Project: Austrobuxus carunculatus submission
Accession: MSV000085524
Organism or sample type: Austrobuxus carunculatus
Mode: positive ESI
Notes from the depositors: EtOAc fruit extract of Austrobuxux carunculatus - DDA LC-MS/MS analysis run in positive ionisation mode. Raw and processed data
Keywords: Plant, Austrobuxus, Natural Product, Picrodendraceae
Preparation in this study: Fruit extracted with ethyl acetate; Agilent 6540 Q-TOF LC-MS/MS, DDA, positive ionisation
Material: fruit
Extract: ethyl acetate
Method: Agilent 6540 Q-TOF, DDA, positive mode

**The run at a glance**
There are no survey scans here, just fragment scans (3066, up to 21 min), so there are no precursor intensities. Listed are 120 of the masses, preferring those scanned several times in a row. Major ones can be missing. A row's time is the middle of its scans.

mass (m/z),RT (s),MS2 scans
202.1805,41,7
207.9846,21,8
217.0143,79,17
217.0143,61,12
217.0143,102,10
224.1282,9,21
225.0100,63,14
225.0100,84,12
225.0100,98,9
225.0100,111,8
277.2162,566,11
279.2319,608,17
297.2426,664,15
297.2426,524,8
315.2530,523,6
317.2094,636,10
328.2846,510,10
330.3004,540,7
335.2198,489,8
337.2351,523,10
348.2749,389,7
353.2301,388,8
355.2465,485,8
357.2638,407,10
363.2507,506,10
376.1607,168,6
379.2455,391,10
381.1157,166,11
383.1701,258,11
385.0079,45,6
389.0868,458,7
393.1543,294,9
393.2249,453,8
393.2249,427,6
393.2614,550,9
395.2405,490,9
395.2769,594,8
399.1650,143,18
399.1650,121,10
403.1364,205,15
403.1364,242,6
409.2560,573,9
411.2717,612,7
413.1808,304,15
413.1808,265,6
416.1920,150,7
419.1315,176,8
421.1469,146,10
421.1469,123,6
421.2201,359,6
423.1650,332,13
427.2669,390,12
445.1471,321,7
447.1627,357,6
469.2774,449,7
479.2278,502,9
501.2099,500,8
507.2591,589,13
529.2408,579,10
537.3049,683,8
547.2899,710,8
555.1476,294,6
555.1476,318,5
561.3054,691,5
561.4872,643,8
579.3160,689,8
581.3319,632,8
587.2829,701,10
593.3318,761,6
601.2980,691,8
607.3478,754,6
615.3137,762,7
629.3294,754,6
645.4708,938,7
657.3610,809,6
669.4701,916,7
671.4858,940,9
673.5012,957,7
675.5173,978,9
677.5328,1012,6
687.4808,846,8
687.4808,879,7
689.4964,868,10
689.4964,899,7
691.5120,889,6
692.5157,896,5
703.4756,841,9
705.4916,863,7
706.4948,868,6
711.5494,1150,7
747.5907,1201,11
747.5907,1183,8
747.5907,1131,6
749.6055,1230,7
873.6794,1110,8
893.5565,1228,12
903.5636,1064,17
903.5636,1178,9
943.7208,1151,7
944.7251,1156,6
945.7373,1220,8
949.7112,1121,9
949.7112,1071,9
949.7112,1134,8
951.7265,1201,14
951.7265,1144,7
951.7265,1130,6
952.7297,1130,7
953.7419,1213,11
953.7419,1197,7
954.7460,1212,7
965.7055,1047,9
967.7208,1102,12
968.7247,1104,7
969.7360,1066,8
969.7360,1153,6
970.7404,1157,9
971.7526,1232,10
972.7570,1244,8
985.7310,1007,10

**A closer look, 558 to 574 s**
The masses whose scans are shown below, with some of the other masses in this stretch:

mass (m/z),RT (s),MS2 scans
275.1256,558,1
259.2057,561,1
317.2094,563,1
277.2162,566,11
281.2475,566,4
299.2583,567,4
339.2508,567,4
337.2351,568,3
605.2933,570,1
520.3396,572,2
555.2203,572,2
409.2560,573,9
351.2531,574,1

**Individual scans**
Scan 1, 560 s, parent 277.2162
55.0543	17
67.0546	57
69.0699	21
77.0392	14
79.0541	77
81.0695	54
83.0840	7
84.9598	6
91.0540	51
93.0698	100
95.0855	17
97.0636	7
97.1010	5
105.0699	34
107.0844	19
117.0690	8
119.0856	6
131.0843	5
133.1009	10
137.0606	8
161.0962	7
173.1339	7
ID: The ion is C18H29O2+.
Assigned peaks:
161.0962 C11H13O+
133.1009 C10H13+
119.0856 C9H11+
117.0690 C9H9+
107.0844 C8H11+
105.0699 C8H9+
97.1010 C7H13+
95.0855 C7H11+
93.0698 C7H9+
91.0540 C7H7+
81.0695 C6H9+
79.0541 C6H7+
77.0392 C6H5+
69.0699 C5H9+
67.0546 C5H7+
55.0543 C4H7+

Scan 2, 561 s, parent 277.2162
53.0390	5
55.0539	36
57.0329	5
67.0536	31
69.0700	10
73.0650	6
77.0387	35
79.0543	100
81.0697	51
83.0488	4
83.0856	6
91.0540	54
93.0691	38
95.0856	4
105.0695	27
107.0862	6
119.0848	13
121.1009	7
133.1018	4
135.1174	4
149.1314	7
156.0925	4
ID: The ion is C18H29O2+.
Assigned peaks:
149.1314 C11H17+
133.1018 C10H13+
121.1009 C9H13+
119.0848 C9H11+
107.0862 C8H11+
105.0695 C8H9+
95.0856 C7H11+
93.0691 C7H9+
91.0540 C7H7+
83.0856 C6H11+
83.0488 C5H7O+
81.0697 C6H9+
79.0543 C6H7+
77.0387 C6H5+
73.0650 C4H9O+
69.0700 C5H9+
67.0536 C5H7+
57.0329 C3H5O+
55.0539 C4H7+
53.0390 C4H5+

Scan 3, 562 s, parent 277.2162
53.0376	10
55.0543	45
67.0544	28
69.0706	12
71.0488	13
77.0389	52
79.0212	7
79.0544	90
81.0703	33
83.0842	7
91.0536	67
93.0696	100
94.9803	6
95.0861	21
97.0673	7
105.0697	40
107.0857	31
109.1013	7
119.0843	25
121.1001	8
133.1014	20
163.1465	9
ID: The ion is C18H29O2+.
Assigned peaks:
133.1014 C10H13+
121.1001 C9H13+
109.1013 C8H13+
107.0857 C8H11+
105.0697 C8H9+
95.0861 C7H11+
93.0696 C7H9+
91.0536 C7H7+
81.0703 C6H9+
79.0544 C6H7+
77.0389 C6H5+
71.0488 C4H7O+
69.0706 C5H9+
67.0544 C5H7+
55.0543 C4H7+
53.0376 C4H5+

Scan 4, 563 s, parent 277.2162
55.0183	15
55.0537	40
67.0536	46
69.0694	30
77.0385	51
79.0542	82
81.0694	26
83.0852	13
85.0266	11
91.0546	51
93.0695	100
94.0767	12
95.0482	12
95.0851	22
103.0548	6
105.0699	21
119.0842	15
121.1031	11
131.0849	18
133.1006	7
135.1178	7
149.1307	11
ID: The ion is C18H29O2+.
Assigned peaks:
133.1006 C10H13+
131.0849 C10H11+
105.0699 C8H9+
103.0548 C8H7+
95.0851 C7H11+
95.0482 C6H7O+
93.0695 C7H9+
91.0546 C7H7+
83.0852 C6H11+
81.0694 C6H9+
79.0542 C6H7+
77.0385 C6H5+
69.0694 C5H9+
67.0536 C5H7+
55.0537 C4H7+
55.0183 C3H3O+

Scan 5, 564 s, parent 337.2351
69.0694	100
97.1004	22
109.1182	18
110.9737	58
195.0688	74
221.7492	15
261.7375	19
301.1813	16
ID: The ion is C18H34NaO4+. Another ion of the same compound would help confirm this. Much of the strong signal is not assigned to this ion.

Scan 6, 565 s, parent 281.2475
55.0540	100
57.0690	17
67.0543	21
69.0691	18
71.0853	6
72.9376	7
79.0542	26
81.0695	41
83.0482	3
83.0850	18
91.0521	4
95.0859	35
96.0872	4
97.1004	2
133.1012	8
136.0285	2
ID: The ion is C18H33O2+.
Assigned peaks:
133.1012 C10H13+
95.0859 C7H11+
83.0850 C6H11+
81.0695 C6H9+
79.0542 C6H7+
71.0853 C5H11+
69.0691 C5H9+
67.0543 C5H7+
57.0690 C4H9+
55.0540 C4H7+

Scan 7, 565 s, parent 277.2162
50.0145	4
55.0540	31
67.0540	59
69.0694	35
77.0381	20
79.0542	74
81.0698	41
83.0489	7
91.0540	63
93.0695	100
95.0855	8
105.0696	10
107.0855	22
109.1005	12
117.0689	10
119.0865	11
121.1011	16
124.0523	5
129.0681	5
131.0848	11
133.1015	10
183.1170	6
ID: The ion is C18H29O2+.
Assigned peaks:
133.1015 C10H13+
131.0848 C10H11+
121.1011 C9H13+
117.0689 C9H9+
109.1005 C8H13+
107.0855 C8H11+
105.0696 C8H9+
95.0855 C7H11+
93.0695 C7H9+
91.0540 C7H7+
83.0489 C5H7O+
81.0698 C6H9+
79.0542 C6H7+
77.0381 C6H5+
69.0694 C5H9+
67.0540 C5H7+
55.0540 C4H7+

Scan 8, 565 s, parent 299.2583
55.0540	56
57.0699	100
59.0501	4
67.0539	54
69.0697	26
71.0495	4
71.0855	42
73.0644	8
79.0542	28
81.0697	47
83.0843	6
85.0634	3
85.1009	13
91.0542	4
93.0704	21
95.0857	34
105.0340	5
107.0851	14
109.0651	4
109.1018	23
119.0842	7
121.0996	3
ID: The ion is C18H35O3+.
Assigned peaks:
109.1018 C8H13+
109.0651 C7H9O+
107.0851 C8H11+
95.0857 C7H11+
93.0704 C7H9+
91.0542 C7H7+
85.1009 C6H13+
81.0697 C6H9+
79.0542 C6H7+
73.0644 C4H9O+
71.0855 C5H11+
71.0495 C4H7O+
69.0697 C5H9+
67.0539 C5H7+
57.0699 C4H9+
55.0540 C4H7+

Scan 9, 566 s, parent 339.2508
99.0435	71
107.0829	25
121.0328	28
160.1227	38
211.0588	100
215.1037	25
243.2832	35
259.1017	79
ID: Best ion formula, uncertain: C18H36NaO4+. Much of the strong signal is not assigned to this ion.

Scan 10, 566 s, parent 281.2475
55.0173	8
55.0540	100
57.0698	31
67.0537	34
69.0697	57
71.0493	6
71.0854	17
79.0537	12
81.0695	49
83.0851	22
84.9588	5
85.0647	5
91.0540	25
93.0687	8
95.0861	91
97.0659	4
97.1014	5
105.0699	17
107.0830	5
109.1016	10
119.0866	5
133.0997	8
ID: The ion is C18H33O2+.
Assigned peaks:
109.1016 C8H13+
105.0699 C8H9+
97.1014 C7H13+
95.0861 C7H11+
91.0540 C7H7+
85.0647 C5H9O+
83.0851 C6H11+
81.0695 C6H9+
79.0537 C6H7+
71.0854 C5H11+
71.0493 C4H7O+
69.0697 C5H9+
67.0537 C5H7+
57.0698 C4H9+
55.0540 C4H7+
55.0173 C3H3O+

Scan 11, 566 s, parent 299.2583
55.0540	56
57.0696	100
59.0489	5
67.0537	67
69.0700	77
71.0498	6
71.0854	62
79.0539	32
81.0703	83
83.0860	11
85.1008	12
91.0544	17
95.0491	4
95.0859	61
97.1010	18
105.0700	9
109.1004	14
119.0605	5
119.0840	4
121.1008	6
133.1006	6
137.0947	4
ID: The ion is C18H35O3+.
Assigned peaks:
133.1006 C10H13+
121.1008 C9H13+
109.1004 C8H13+
105.0700 C8H9+
97.1010 C7H13+
95.0859 C7H11+
91.0544 C7H7+
85.1008 C6H13+
83.0860 C6H11+
81.0703 C6H9+
79.0539 C6H7+
71.0854 C5H11+
71.0498 C4H7O+
69.0700 C5H9+
67.0537 C5H7+
59.0489 C3H7O+
57.0696 C4H9+
55.0540 C4H7+

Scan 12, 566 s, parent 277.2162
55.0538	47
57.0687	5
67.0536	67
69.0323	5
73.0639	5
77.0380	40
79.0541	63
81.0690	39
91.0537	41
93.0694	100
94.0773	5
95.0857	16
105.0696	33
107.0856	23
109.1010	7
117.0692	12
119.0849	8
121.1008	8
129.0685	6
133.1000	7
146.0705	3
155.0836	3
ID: The ion is C18H29O2+.
Assigned peaks:
133.1000 C10H13+
121.1008 C9H13+
119.0849 C9H11+
117.0692 C9H9+
109.1010 C8H13+
107.0856 C8H11+
105.0696 C8H9+
95.0857 C7H11+
93.0694 C7H9+
91.0537 C7H7+
81.0690 C6H9+
79.0541 C6H7+
77.0380 C6H5+
73.0639 C4H9O+
67.0536 C5H7+
55.0538 C4H7+

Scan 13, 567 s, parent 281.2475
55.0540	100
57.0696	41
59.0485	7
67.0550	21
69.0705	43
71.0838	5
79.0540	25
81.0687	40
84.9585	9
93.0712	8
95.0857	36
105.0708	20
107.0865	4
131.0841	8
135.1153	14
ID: The ion is C18H33O2+. Likely class: Fatty Acyls.
Assigned peaks:
95.0857 C7H11+
79.0540 C6H7+
69.0705 C5H9+
67.0550 C5H7+
59.0485 C3H7O+
57.0696 C4H9+
55.0540 C4H7+

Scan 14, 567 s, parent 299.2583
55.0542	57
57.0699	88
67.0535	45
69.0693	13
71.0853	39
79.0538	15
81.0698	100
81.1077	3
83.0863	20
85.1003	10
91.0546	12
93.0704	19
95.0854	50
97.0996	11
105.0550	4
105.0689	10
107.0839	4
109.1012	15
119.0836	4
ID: The ion is C18H35O3+.
Assigned peaks:
109.1012 C8H13+
105.0689 C8H9+
95.0854 C7H11+
93.0704 C7H9+
91.0546 C7H7+
85.1003 C6H13+
83.0863 C6H11+
81.0698 C6H9+
79.0538 C6H7+
71.0853 C5H11+
69.0693 C5H9+
67.0535 C5H7+
57.0699 C4H9+
55.0542 C4H7+

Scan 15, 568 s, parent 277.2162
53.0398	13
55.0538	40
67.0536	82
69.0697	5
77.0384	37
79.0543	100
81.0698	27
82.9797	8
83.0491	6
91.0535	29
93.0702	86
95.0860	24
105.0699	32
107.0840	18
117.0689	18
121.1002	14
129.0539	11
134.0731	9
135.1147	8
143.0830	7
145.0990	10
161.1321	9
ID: The ion is C18H29O2+.
Assigned peaks:
161.1321 C12H17+
121.1002 C9H13+
117.0689 C9H9+
105.0699 C8H9+
95.0860 C7H11+
93.0702 C7H9+
91.0535 C7H7+
83.0491 C5H7O+
81.0698 C6H9+
79.0543 C6H7+
77.0384 C6H5+
69.0697 C5H9+
67.0536 C5H7+
55.0538 C4H7+

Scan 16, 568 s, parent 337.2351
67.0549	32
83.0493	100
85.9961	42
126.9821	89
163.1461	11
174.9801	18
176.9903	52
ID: The ion is C18H34NaO4+. Another ion of the same compound would help confirm this.

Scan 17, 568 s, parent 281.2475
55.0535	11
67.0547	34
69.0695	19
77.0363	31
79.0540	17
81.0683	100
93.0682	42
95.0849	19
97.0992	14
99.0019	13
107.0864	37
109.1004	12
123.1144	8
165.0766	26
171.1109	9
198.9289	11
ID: The ion is C18H33O2+. Much of the strong signal is not assigned to this ion.

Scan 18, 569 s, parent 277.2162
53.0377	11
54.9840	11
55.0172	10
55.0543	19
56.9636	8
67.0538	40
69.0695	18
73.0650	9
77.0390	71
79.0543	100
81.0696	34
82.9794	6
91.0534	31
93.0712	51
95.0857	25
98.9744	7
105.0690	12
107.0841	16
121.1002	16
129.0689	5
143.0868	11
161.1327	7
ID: The ion is C18H29O2+.
Assigned peaks:
161.1327 C12H17+
129.0689 C10H9+
121.1002 C9H13+
105.0690 C8H9+
95.0857 C7H11+
91.0534 C7H7+
81.0696 C6H9+
79.0543 C6H7+
77.0390 C6H5+
73.0650 C4H9O+
69.0695 C5H9+
67.0538 C5H7+
55.0543 C4H7+
55.0172 C3H3O+
53.0377 C4H5+

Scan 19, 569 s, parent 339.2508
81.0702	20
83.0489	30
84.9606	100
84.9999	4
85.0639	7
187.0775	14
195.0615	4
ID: Low-mass fragments fit 83.0489 C5H7O+, 81.0702 C6H9+.

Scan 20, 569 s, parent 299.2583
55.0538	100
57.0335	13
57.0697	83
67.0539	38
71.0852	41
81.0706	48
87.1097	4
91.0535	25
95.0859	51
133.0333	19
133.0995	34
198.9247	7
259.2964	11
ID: The ion is C18H35O3+.
Assigned peaks:
95.0859 C7H11+
91.0535 C7H7+
81.0706 C6H9+
71.0852 C5H11+
67.0539 C5H7+
57.0697 C4H9+
57.0335 C3H5O+
55.0538 C4H7+

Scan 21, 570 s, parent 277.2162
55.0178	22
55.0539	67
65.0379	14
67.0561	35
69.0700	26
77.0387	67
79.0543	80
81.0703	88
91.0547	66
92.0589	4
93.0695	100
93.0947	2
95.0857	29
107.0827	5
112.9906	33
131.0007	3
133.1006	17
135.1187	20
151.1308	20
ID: The ion is C18H29O2+.
Assigned peaks:
133.1006 C10H13+
95.0857 C7H11+
93.0695 C7H9+
91.0547 C7H7+
81.0703 C6H9+
79.0543 C6H7+
77.0387 C6H5+
69.0700 C5H9+
65.0379 C5H5+
55.0539 C4H7+
55.0178 C3H3O+

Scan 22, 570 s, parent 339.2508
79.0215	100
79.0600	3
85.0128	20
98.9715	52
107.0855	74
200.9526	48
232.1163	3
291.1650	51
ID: Best ion formula, uncertain: C18H36NaO4+. Much of the strong signal is not assigned to this ion.

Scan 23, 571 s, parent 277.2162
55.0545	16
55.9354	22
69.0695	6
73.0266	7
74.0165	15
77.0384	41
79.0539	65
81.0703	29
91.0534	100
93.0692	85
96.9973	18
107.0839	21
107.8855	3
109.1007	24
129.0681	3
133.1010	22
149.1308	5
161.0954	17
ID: The ion is C18H29O2+.
Assigned peaks:
161.0954 C11H13O+
133.1010 C10H13+
109.1007 C8H13+
93.0692 C7H9+
91.0534 C7H7+
81.0703 C6H9+
79.0539 C6H7+
77.0384 C6H5+
69.0695 C5H9+
55.0545 C4H7+

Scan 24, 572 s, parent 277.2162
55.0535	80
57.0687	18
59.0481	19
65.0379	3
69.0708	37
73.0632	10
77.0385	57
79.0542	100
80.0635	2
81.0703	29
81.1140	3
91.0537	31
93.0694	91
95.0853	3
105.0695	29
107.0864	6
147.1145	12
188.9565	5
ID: The ion is C18H29O2+.
Assigned peaks:
105.0695 C8H9+
93.0694 C7H9+
91.0537 C7H7+
81.0703 C6H9+
79.0542 C6H7+
77.0385 C6H5+
55.0535 C4H7+

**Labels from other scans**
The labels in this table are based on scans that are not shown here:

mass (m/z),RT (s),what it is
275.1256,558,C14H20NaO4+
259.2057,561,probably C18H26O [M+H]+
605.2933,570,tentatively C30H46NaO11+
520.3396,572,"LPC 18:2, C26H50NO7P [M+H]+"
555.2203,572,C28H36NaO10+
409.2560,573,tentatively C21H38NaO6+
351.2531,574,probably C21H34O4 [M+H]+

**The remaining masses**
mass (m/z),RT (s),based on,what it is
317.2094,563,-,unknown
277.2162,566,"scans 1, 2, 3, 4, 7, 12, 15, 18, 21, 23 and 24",C18H29O2+
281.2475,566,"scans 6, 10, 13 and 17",C18H33O2+
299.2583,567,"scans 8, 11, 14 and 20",C18H35O3+
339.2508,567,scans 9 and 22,tentatively C18H36NaO4+ (the spectrum may be mixed)
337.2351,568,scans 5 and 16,probably C18H34NaO4+ (the spectrum may be mixed)